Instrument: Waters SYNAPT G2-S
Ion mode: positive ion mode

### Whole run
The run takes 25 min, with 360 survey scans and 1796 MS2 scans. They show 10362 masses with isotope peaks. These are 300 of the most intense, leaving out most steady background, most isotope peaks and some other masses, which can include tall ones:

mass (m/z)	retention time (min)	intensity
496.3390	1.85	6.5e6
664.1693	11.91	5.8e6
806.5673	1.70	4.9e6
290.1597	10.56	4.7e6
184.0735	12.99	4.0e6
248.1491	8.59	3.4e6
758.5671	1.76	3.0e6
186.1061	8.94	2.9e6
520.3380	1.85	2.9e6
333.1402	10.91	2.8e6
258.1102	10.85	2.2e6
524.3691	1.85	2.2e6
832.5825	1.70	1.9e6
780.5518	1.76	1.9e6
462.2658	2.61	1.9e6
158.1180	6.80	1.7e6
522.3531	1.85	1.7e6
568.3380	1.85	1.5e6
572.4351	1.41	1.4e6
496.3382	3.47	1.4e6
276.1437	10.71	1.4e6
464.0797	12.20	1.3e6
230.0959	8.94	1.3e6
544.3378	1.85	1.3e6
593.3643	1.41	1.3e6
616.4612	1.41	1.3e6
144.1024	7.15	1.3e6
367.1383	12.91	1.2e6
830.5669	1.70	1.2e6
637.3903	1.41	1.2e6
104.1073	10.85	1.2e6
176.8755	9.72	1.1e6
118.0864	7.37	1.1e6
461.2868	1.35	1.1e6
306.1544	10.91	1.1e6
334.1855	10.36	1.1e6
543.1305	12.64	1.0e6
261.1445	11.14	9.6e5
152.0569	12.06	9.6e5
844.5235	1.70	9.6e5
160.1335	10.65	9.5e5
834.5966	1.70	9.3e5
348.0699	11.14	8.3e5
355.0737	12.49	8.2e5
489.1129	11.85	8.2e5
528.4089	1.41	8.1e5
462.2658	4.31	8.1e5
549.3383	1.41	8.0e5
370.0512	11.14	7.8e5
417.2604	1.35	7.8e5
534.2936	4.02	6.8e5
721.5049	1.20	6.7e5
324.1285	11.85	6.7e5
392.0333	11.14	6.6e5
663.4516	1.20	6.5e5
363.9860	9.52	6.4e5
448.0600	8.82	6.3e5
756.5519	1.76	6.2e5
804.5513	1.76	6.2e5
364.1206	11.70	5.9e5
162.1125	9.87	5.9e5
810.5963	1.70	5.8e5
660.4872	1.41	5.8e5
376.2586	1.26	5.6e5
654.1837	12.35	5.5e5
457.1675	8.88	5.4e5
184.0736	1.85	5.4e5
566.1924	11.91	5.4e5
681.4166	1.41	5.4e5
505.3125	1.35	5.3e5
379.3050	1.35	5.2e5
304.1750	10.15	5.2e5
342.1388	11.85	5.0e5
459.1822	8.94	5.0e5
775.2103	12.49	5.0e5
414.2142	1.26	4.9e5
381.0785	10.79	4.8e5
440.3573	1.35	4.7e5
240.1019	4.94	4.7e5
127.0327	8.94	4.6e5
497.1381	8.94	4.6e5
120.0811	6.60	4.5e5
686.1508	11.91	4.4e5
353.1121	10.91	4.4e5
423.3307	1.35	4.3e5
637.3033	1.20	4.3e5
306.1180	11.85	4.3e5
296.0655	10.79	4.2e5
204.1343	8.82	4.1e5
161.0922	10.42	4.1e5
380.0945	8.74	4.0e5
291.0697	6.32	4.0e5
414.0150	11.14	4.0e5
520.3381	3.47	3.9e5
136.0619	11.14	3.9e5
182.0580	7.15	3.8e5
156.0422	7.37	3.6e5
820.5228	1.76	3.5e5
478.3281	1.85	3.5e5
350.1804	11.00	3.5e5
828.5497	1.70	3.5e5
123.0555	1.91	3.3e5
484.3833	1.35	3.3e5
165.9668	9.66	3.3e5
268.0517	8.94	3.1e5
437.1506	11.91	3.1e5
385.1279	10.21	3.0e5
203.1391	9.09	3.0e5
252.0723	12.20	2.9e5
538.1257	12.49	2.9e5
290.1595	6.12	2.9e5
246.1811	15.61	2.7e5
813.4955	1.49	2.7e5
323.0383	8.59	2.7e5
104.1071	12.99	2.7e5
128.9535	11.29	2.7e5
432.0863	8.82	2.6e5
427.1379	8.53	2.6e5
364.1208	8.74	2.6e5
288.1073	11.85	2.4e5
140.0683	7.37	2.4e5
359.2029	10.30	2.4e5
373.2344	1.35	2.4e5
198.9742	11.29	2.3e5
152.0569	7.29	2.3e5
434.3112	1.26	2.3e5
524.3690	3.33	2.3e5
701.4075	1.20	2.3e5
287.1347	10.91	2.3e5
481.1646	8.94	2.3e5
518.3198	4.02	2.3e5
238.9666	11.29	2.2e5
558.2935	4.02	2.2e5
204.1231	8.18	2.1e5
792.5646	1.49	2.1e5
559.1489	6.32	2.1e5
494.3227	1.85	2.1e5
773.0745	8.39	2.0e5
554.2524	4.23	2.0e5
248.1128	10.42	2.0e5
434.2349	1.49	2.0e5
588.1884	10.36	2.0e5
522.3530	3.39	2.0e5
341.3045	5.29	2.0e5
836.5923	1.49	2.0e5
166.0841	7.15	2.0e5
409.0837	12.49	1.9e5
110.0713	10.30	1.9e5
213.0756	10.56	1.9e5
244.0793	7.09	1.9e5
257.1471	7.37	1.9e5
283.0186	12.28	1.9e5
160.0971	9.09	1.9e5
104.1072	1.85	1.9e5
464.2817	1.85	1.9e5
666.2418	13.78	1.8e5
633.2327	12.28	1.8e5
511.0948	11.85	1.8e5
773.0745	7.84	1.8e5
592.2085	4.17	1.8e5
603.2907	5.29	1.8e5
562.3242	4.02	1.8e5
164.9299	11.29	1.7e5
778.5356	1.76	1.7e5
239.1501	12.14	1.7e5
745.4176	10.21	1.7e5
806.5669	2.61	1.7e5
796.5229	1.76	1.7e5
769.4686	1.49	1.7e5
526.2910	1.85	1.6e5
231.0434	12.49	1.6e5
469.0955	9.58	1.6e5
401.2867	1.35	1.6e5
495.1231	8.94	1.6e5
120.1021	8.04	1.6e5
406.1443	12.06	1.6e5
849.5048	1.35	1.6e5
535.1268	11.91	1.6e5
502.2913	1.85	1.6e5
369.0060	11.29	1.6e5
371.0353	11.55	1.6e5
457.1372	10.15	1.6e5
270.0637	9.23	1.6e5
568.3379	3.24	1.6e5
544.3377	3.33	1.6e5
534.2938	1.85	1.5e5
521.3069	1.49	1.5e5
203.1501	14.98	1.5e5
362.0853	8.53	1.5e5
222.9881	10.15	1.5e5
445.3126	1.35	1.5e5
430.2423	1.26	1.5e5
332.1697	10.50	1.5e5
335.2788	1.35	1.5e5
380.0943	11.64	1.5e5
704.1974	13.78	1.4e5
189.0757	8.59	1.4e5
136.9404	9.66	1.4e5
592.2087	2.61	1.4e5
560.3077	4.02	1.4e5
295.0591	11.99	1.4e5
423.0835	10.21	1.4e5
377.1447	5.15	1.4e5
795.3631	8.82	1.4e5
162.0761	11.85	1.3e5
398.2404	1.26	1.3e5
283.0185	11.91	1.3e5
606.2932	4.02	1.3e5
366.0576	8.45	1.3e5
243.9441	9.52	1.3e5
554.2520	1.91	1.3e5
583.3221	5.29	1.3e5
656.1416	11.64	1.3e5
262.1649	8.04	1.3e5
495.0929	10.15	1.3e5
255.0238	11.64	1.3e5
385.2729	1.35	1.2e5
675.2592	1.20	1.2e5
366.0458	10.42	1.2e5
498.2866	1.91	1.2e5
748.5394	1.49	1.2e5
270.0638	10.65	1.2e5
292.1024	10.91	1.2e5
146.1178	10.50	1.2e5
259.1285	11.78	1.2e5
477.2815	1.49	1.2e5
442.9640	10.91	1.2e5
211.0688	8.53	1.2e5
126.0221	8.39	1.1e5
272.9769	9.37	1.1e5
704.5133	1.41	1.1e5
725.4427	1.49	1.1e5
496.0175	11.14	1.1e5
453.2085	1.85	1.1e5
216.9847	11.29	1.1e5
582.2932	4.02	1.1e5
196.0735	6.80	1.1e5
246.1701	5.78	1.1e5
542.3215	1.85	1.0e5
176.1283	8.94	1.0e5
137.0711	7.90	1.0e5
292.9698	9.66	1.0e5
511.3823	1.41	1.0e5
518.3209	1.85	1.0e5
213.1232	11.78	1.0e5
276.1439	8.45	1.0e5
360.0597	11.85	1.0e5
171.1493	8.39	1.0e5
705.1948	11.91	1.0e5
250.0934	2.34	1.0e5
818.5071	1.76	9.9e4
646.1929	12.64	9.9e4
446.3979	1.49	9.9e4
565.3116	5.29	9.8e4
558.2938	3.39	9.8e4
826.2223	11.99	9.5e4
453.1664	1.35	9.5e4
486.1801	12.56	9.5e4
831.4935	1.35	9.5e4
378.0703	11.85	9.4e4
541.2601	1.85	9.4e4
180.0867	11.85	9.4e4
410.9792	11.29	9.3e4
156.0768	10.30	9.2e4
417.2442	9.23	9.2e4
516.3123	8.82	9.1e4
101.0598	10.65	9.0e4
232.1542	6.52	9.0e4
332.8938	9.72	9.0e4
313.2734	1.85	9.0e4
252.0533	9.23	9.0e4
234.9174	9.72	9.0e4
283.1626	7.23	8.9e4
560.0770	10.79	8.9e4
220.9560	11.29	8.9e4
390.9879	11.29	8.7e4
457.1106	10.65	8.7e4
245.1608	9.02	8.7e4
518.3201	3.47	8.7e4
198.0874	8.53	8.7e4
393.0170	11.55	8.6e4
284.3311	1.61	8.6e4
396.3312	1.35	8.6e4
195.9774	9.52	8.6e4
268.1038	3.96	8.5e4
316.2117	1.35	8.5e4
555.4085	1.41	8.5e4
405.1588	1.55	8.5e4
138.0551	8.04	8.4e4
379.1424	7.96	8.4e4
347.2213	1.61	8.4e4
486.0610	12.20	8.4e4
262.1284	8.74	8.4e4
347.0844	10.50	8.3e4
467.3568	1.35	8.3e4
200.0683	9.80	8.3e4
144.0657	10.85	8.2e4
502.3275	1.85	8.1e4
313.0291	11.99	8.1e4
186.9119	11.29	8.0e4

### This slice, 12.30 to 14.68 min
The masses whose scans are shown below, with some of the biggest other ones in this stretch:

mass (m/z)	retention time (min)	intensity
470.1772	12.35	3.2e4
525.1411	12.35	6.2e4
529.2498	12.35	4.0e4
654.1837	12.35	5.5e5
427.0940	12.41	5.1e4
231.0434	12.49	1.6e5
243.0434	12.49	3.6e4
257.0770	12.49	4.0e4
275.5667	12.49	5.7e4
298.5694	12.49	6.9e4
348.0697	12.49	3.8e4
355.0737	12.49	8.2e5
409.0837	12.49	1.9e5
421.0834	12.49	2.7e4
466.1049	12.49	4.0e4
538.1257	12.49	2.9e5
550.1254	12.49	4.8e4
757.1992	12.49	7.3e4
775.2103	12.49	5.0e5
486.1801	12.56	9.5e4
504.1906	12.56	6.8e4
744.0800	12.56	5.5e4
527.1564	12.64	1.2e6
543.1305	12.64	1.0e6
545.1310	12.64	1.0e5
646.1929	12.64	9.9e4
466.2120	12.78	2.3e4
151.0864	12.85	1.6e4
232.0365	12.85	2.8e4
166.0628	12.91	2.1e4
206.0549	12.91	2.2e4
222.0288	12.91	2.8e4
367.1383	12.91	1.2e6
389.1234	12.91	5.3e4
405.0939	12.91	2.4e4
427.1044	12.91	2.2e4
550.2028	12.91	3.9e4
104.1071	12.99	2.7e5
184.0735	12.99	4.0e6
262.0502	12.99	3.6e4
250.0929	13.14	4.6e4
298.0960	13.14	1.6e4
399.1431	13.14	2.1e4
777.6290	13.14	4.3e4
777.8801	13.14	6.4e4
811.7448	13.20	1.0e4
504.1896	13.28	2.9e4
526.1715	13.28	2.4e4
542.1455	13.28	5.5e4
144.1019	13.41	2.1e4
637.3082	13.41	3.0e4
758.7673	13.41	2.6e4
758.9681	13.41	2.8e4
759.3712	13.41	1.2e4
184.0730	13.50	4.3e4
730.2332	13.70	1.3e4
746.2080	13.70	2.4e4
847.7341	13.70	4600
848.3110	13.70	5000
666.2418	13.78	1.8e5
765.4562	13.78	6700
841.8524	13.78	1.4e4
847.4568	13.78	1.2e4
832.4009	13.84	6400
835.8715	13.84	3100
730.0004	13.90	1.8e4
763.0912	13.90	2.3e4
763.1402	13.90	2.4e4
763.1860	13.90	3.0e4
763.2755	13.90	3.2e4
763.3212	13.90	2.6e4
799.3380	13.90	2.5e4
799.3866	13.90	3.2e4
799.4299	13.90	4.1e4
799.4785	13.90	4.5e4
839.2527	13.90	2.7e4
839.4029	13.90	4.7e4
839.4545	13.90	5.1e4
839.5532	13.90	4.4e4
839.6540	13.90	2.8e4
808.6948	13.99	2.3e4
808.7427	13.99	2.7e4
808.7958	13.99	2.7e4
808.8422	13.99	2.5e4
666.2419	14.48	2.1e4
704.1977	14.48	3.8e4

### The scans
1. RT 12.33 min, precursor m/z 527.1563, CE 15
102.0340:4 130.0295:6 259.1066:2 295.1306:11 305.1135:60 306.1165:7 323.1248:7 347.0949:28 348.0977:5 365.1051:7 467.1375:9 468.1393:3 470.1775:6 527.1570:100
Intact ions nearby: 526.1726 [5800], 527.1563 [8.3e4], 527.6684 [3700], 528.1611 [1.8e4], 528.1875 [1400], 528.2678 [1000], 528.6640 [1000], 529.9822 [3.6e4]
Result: Tentative composition C18H32NaO16+. This scan alone may not settle the call.

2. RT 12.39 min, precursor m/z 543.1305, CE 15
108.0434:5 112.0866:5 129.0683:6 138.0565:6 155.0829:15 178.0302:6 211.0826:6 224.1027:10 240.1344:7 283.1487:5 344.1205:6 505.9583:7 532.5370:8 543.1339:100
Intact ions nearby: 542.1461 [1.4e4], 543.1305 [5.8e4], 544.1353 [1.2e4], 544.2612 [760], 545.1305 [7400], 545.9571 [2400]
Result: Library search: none. No confident formula. Fragments with one fitting formula: 112.0866 C5H10N3+.

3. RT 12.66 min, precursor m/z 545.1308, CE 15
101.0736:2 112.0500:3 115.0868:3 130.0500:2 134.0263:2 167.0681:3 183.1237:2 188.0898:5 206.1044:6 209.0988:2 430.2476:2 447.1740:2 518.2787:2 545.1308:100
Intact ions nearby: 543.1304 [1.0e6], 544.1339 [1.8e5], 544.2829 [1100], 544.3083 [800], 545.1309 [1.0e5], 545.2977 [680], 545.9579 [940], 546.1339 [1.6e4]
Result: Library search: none. No confident formula. Fragments with one fitting formula: 130.0500 C5H8NO3+, 115.0868 C5H11N2O+, 112.0500 C4H6N3O+.

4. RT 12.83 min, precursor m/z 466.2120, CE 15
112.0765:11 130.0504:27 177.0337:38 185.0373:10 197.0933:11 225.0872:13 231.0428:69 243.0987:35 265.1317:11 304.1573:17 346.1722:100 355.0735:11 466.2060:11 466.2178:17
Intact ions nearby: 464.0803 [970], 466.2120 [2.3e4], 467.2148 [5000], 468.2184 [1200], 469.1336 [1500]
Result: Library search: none. No confident formula. Fragments with one fitting formula: 130.0504 C5H8NO3+, 112.0765 C6H10NO+.

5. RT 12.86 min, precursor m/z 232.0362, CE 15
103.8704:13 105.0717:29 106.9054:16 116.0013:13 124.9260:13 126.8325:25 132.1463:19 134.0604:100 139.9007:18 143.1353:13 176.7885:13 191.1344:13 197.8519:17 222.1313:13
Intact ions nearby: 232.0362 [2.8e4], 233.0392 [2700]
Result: Tentative composition C8H11NO5P+. Much of the strong signal is not assigned to this ion.

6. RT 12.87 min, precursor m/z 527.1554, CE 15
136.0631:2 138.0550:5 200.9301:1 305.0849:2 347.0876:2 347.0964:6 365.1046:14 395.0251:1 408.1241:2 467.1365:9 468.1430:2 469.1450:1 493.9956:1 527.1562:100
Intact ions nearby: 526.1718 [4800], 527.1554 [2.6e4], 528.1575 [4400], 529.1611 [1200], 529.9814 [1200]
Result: The ion is C18H32NaO16+.
Peak formulas, by exact mass:
- m/z 527.1562 precursor
- m/z 467.1365 C16H28NaO14+ (loss of C2H4O2)
- m/z 365.1046 C12H22NaO11+
- m/z 347.0964 C12H20NaO10+

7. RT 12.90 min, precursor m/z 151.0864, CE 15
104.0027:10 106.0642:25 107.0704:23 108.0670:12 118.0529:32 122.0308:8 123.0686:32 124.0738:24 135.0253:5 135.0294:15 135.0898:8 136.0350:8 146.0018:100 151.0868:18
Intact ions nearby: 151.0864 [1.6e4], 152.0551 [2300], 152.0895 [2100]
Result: The ion is C8H11N2O+. This scan alone may not settle the call. Much of the strong signal is not assigned to this ion.

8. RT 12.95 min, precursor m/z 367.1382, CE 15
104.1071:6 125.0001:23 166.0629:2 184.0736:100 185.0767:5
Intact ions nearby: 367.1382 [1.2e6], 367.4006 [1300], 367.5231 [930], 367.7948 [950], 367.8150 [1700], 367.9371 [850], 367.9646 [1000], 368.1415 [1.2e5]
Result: Likely Phosphocholine, C[N+](C)(C)CCOP(=O)([O-])O (C5H14NO4P, [2M+H]+). Another ion of the same compound would help confirm this.
Peak formulas, by exact mass:
- m/z 184.0736 C5H15NO4P+ phosphocholine head group
- m/z 125.0001 C2H6O4P+
- m/z 104.1071 C5H14NO+ choline

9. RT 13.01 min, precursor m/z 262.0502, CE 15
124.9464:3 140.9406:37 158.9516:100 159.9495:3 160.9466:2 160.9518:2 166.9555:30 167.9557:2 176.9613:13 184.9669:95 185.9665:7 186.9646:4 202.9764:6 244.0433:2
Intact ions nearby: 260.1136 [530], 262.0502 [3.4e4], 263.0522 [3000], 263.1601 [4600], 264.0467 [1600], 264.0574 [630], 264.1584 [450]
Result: Reads as inorganic or metal-containing ion.

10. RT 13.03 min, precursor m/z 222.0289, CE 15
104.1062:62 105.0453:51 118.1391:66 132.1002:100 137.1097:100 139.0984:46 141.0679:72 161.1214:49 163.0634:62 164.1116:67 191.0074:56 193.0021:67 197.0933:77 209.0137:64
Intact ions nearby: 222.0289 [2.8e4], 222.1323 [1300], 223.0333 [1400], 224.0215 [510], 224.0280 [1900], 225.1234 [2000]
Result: Elutes with scan 8, and together they fit one molecule, C5H14NO4P, as [2M+H]+ there and [M+K]+ here. So this ion is probably C5H14KNO4P+.

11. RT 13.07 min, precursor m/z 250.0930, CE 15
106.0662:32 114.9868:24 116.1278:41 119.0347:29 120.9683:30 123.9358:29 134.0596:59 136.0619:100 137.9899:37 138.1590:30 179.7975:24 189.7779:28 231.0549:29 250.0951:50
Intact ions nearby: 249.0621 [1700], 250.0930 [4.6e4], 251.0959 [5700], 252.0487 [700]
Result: The ion is C10H12N5O3+. Possibly formed in the source. Much of the strong signal is not assigned to this ion.

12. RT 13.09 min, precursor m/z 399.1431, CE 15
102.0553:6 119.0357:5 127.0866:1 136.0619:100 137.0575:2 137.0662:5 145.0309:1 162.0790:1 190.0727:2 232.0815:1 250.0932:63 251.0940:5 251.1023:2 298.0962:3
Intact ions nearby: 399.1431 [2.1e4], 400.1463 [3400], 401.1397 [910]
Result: The ion is C15H23N6O5S+.
Peak formulas, by exact mass:
- m/z 250.0932 C10H12N5O3+
- m/z 136.0619 C5H6N5+
- m/z 119.0357 C5H3N4+
- m/z 102.0553 C4H8NO2+

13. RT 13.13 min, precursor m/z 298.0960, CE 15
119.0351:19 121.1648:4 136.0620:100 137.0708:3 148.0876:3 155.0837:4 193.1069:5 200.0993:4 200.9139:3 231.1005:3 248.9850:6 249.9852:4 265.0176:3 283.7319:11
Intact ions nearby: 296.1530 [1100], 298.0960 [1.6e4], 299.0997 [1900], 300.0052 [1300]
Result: The ion is C11H16N5O3S+.
Peak formulas, by exact mass:
- m/z 136.0620 C5H6N5+
- m/z 119.0351 C5H3N4+
Chance of each structure for C11H15N5O3S [M+H]+:
- CSC1C(O)C(CO)OC1n1cnc2c(N)ncnc21: 0.06
- CC1(n2cnc3c(N)ncnc32)OC(CO)C(O)C1S: 0.03
- 5'-methylthioadenosine, CSCC1OC(n2cnc3c(N)ncnc32)C(O)C1O: 0.03
- not listed: 0.88

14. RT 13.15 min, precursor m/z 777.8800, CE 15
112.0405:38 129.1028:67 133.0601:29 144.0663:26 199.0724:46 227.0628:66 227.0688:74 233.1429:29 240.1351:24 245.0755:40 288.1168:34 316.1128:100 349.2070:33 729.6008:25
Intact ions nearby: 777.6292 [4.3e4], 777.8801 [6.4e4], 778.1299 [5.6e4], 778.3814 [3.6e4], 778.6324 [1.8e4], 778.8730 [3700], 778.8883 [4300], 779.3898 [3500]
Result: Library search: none. No confident formula. Fragments with one fitting formula: 144.0663 C6H10NO3+, 112.0405 C5H6NO2+. The spectrum may be mixed.

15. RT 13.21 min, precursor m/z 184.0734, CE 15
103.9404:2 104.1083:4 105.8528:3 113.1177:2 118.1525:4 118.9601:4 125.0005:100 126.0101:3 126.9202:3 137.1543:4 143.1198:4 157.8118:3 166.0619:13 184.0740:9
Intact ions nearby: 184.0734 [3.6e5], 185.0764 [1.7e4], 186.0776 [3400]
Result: Tentative composition C5H15NO4P+. This scan alone may not settle the call.
Peak formulas, by exact mass:
- m/z 184.0740 precursor
- m/z 166.0619 C5H13NO3P+ (loss of H2O)
- m/z 125.0005 C2H6O4P+ (loss of C3H9N)

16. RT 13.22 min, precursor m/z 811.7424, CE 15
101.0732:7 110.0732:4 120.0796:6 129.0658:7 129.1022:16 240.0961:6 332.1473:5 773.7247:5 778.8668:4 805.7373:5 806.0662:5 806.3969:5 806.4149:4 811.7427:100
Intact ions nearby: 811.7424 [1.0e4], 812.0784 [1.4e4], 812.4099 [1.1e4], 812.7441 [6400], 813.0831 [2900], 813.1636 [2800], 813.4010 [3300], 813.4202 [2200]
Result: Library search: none. No confident formula. Fragments with one fitting formula: 129.0658 C5H9N2O2+. The spectrum may be mixed.

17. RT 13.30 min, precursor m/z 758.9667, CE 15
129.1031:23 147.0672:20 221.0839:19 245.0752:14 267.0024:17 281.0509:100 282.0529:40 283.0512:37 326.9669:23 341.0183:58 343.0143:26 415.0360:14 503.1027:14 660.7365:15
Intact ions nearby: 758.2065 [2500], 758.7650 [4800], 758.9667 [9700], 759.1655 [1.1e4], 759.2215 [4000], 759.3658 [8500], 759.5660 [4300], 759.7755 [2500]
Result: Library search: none. No confident formula. Fragments with one fitting formula: 129.1031 C6H13N2O+. The spectrum may be mixed.

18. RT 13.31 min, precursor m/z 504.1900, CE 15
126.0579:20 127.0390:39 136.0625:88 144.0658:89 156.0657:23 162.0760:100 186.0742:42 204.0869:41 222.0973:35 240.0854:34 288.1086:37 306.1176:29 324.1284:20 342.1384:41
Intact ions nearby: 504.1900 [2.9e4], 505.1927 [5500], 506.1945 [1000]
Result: Formula only (level 4): C21H23F2N9O4, [M+H]+.
Peak formulas, by exact mass:
- m/z 306.1176 C14H14F2N5O+
- m/z 162.0760 C6H12NO4+
- m/z 144.0658 C6H10NO3+
- m/z 127.0390 C6H7O3+

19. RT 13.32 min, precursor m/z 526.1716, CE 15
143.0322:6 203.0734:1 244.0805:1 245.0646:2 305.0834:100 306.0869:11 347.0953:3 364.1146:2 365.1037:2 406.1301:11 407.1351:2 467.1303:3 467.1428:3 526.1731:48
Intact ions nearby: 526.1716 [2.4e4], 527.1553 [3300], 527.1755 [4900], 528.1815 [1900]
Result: Appears at about the same time as scan 18, and together they fit one molecule, C21H23F2N9O4, as [M+H]+ there and [M+Na]+ here. From this scan alone: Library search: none. Ranked ion formulas (unconfirmed): C31H25N3NaO4+, score 0.37.

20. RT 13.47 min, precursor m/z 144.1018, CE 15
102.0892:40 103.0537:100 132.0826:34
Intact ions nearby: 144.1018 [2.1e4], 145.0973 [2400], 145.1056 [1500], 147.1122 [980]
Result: Tentative composition C7H14NO2+. Much of the strong signal is not assigned to this ion.

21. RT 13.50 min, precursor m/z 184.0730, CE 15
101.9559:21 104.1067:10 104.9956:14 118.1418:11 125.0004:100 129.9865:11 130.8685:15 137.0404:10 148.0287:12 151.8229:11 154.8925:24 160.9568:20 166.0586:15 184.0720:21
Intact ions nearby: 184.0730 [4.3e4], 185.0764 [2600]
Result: Tentative composition C5H15NO4P+.

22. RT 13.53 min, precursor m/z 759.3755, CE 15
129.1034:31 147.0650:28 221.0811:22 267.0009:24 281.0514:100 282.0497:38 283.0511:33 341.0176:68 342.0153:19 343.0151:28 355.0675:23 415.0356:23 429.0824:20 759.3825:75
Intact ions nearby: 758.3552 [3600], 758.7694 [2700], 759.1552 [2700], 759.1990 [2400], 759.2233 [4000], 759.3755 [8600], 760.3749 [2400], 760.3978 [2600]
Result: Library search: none. No confident formula. Fragments with one fitting formula: 129.1034 C6H13N2O+. The spectrum may be mixed.

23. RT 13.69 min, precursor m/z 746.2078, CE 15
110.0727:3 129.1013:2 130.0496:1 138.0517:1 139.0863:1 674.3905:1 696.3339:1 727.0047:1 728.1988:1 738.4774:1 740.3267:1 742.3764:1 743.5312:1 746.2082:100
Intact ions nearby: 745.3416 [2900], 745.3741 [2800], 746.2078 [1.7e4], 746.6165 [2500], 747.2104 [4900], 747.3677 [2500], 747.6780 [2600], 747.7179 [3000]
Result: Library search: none. No confident formula. Precursor loses H2O to 728.1988. Fragments with one fitting formula: 130.0496 C5H8NO3+. The spectrum may be mixed.

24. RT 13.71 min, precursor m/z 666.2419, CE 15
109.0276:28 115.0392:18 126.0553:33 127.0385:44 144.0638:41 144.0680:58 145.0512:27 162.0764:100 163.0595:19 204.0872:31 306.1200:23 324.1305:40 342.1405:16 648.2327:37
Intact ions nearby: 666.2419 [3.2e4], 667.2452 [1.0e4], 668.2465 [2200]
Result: Tentative composition C24H44NO20+.
Peak formulas, by exact mass:
- m/z 648.2327 C24H42NO19+ (loss of H2O)
- m/z 342.1405 C12H24NO10+
- m/z 324.1305 C12H22NO9+
- m/z 306.1200 C12H20NO8+
- m/z 204.0872 C8H14NO5+
- m/z 163.0595 C6H11O5+
- m/z 162.0764 C6H12NO4+
- m/z 145.0512 C9H7NO+•
- m/z 127.0385 C6H7O3+
- m/z 126.0553 C6H8NO2+
- m/z 115.0392 C5H7O3+
- m/z 109.0276 C6H5O2+

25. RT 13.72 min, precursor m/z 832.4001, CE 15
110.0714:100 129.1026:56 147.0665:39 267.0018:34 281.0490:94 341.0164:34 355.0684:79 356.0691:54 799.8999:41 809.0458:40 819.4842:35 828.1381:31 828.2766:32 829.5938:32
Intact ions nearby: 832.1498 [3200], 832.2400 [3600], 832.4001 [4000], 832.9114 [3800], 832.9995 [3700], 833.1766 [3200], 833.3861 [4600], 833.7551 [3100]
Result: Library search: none. No confident formula. The spectrum may be mixed.

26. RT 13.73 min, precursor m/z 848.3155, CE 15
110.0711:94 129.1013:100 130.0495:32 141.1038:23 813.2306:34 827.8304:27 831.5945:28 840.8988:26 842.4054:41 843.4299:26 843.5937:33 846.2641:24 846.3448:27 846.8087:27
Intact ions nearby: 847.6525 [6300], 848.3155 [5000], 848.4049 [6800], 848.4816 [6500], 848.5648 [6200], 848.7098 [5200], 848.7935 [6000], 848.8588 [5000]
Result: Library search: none. No confident formula. Fragments with one fitting formula: 130.0495 C5H8NO3+. The spectrum may be mixed.

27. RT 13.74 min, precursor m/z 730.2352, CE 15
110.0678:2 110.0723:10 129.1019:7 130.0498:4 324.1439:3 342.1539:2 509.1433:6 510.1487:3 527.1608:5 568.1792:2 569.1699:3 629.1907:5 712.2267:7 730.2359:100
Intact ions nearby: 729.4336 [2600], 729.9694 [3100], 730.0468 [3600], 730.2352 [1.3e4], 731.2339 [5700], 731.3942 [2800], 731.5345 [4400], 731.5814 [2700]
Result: Likely formula C26H45NO21 ([M+Na]+, ion C26H45NNaO21+). Likely class: Organooxygen compounds. The spectrum may be mixed.
Peak formulas, by exact mass:
- m/z 730.2359 precursor
- m/z 712.2267 C26H43NNaO20+ (loss of H2O)
- m/z 130.0498 C5H8NO3+
Chance of each structure for C26H45NO21 [M+Na]+:
- Man3GlcNAc, CC(=O)NC1C(O)OC(CO)C(OC2OC(COC3OC(CO)C(O)C(O)C3O)C(O)C(OC3OC(CO)C(O)C(O)C3O)C2O)C1O: 0.25
- CC(=O)NC1C(O)OC(CO)C(O)C1OC1OC(COC2OC(CO)C(O)C(O)C2O)C(O)C(OC2OC(CO)C(O)C(O)C2O)C1O: 0.05
- not listed: 0.70

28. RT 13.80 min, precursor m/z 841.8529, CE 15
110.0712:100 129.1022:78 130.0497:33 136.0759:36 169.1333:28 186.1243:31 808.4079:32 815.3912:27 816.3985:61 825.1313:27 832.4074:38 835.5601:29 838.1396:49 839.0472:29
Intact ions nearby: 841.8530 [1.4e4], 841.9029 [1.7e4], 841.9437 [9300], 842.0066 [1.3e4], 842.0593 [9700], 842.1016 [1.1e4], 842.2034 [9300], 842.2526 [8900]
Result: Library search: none. No confident formula. Fragments with one fitting formula: 130.0497 C5H8NO3+. The spectrum may be mixed.

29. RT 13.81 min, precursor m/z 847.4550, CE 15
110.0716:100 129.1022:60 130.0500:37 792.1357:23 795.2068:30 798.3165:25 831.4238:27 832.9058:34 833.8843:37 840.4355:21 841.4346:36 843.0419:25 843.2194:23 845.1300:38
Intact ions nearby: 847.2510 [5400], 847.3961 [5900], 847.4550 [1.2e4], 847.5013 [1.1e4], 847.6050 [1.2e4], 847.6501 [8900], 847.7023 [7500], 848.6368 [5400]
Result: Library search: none. No confident formula. Fragments with one fitting formula: 130.0500 C5H8NO3+. The spectrum may be mixed.

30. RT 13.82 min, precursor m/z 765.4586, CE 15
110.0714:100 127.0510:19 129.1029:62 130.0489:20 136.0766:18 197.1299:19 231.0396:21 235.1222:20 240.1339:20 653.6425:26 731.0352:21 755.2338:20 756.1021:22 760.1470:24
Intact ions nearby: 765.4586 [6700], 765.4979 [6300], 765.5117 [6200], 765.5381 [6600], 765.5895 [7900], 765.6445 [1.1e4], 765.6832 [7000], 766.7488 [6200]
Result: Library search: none. No confident formula. Fragments with one fitting formula: 136.0766 C8H10NO+, 129.1029 C6H13N2O+. The spectrum may be mixed.

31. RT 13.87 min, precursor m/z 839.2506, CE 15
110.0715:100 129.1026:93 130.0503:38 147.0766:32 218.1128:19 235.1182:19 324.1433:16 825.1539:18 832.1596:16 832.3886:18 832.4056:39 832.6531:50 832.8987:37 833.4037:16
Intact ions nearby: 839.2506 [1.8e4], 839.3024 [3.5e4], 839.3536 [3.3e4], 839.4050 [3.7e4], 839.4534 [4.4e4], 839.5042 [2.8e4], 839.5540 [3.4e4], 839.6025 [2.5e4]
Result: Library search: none. No confident formula. Fragments with one fitting formula: 130.0503 C5H8NO3+. The spectrum may be mixed.

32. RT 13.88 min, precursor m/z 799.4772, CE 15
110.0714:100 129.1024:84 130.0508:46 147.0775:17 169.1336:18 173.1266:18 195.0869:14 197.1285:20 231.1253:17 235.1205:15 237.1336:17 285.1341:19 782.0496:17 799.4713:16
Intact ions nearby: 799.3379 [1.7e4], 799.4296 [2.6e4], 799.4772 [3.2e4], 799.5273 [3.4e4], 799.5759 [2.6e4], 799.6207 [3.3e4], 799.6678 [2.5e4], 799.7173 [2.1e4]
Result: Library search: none. No confident formula. Fragments with one fitting formula: 130.0508 C5H8NO3+. The spectrum may be mixed.

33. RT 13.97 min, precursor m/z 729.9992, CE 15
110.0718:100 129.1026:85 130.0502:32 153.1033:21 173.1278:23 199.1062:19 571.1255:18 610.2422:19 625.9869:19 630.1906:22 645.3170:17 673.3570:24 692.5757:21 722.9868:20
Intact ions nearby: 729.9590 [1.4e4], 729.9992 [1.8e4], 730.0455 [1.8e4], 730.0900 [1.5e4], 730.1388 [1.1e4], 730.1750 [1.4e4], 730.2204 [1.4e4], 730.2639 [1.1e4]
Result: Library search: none. No confident formula. Fragments with one fitting formula: 153.1033 C8H13N2O+, 130.0502 C5H8NO3+. The spectrum may be mixed.

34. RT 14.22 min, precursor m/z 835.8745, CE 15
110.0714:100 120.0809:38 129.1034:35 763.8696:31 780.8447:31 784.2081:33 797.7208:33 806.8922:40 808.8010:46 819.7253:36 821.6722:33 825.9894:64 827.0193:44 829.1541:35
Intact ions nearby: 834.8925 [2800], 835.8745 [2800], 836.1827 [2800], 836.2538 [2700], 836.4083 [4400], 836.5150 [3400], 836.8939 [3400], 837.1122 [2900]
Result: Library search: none. No confident formula. Fragments with one fitting formula: 129.1034 C6H13N2O+, 120.0809 C8H10N+. The spectrum may be mixed.

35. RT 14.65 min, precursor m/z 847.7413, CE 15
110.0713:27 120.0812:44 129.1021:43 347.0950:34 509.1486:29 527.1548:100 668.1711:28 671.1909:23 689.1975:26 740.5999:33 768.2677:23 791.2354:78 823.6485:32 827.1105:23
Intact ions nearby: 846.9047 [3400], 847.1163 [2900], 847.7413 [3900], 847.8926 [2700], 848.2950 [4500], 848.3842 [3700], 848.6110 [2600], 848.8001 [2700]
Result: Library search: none. No confident formula. Fragments with one fitting formula: 120.0812 C8H10N+. The spectrum may be mixed.

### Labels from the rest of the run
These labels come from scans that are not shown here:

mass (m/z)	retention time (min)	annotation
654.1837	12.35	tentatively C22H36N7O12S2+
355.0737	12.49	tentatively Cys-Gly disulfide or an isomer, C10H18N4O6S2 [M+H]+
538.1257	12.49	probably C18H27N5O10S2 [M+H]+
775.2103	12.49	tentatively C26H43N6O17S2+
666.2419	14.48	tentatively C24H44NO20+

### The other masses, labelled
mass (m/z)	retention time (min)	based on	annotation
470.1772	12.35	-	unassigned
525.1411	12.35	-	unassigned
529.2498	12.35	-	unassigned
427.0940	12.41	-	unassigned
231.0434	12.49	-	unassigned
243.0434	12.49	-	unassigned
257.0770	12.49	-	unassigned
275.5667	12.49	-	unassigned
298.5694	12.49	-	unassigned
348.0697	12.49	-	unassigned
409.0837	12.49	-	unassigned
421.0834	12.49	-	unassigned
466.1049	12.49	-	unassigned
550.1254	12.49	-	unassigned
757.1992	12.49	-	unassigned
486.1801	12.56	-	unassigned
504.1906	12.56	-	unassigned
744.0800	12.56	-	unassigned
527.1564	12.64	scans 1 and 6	tentatively C18H32NaO16+
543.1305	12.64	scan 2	unassigned
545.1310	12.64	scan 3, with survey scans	probably an isotope peak of 543.1305
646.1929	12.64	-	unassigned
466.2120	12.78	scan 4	unassigned
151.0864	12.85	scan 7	probably C8H11N2O+ (the spectrum may be mixed)
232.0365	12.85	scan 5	tentatively C8H11NO5P+ (the spectrum may be mixed)
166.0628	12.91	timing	probably [M+H-H2O]+ of the molecule that gives 367.1383 (likely Phosphocholine)
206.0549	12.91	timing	probably [M+Na]+ of the molecule that gives 367.1383 (likely Phosphocholine)
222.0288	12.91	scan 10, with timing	probably [M+K]+ of the molecule that gives 367.1383 (likely Phosphocholine)
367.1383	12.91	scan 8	likely Phosphocholine, C5H14NO4P [2M+H]+
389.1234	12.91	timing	probably [2M+Na]+ of the molecule that gives 184.0735 (tentatively C5H14NO4P)
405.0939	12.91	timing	probably [2M+K]+ of the molecule that gives 367.1383 (likely Phosphocholine)
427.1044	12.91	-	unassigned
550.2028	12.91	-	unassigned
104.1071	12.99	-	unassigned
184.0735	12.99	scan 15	tentatively C5H15NO4P+, which with 389.1234 fits [M+H]+ of C5H14NO4P
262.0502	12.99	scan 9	probably an inorganic or metal-containing ion
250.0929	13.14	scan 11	probably C10H12N5O3+ (the spectrum may be mixed)
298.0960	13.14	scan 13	C11H16N5O3S+
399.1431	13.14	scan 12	C15H23N6O5S+
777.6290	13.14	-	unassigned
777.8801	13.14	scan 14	unassigned
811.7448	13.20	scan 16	unassigned
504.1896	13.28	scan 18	probably C21H23F2N9O4 [M+H]+
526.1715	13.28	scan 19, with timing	probably [M+Na]+ of the molecule that gives 504.1896 (C21H23F2N9O4)
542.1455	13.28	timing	probably [M+K]+ of the molecule that gives 504.1896 (C21H23F2N9O4)
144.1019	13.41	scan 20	tentatively C7H14NO2+ (the spectrum may be mixed)
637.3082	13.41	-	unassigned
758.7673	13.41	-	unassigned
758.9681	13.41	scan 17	unassigned
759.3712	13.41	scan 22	unassigned
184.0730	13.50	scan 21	tentatively C5H15NO4P+
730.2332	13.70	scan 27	probably C26H45NO21 [M+Na]+ (the spectrum may be mixed)
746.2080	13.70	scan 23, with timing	probably [M+K]+ of the molecule that gives 730.2332 (C26H45NO21)
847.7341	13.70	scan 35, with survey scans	probably an isotope peak of 847.4003
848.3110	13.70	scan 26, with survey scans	probably an isotope peak of 847.6636
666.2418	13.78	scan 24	tentatively C24H44NO20+
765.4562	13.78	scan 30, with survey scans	probably an isotope peak of 763.4603
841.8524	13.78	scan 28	unassigned
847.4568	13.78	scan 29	unassigned
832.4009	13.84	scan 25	unassigned
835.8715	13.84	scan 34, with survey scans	probably an isotope peak of 835.3610
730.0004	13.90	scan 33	unassigned
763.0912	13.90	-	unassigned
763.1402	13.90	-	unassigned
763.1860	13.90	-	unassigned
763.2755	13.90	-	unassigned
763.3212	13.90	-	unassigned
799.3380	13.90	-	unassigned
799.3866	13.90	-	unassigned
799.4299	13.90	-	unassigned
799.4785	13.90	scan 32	unassigned
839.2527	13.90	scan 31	unassigned
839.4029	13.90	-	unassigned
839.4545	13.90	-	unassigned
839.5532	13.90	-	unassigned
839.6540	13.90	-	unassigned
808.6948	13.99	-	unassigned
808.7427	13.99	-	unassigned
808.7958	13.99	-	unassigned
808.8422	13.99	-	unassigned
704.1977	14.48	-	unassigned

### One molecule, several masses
- At 12.91 min, 5 masses probably come from one molecule, likely Phosphocholine (C5H14NO4P): 367.1383 [2M+H]+, 206.0549 [M+Na]+, 222.0288 [M+K]+, 166.0628 [M+H-H2O]+ and 405.0939 [2M+K]+.
- At 12.99 min, 2 masses probably come from one molecule, C5H14NO4P: 184.0735 [M+H]+ and 389.1234 [2M+Na]+.
- At 13.28 min, 3 masses probably come from one molecule, C21H23F2N9O4: 504.1896 [M+H]+, 526.1715 [M+Na]+ and 542.1455 [M+K]+.
- At 13.70 min, 2 masses probably come from one molecule, C26H45NO21: 730.2332 [M+Na]+ and 746.2080 [M+K]+.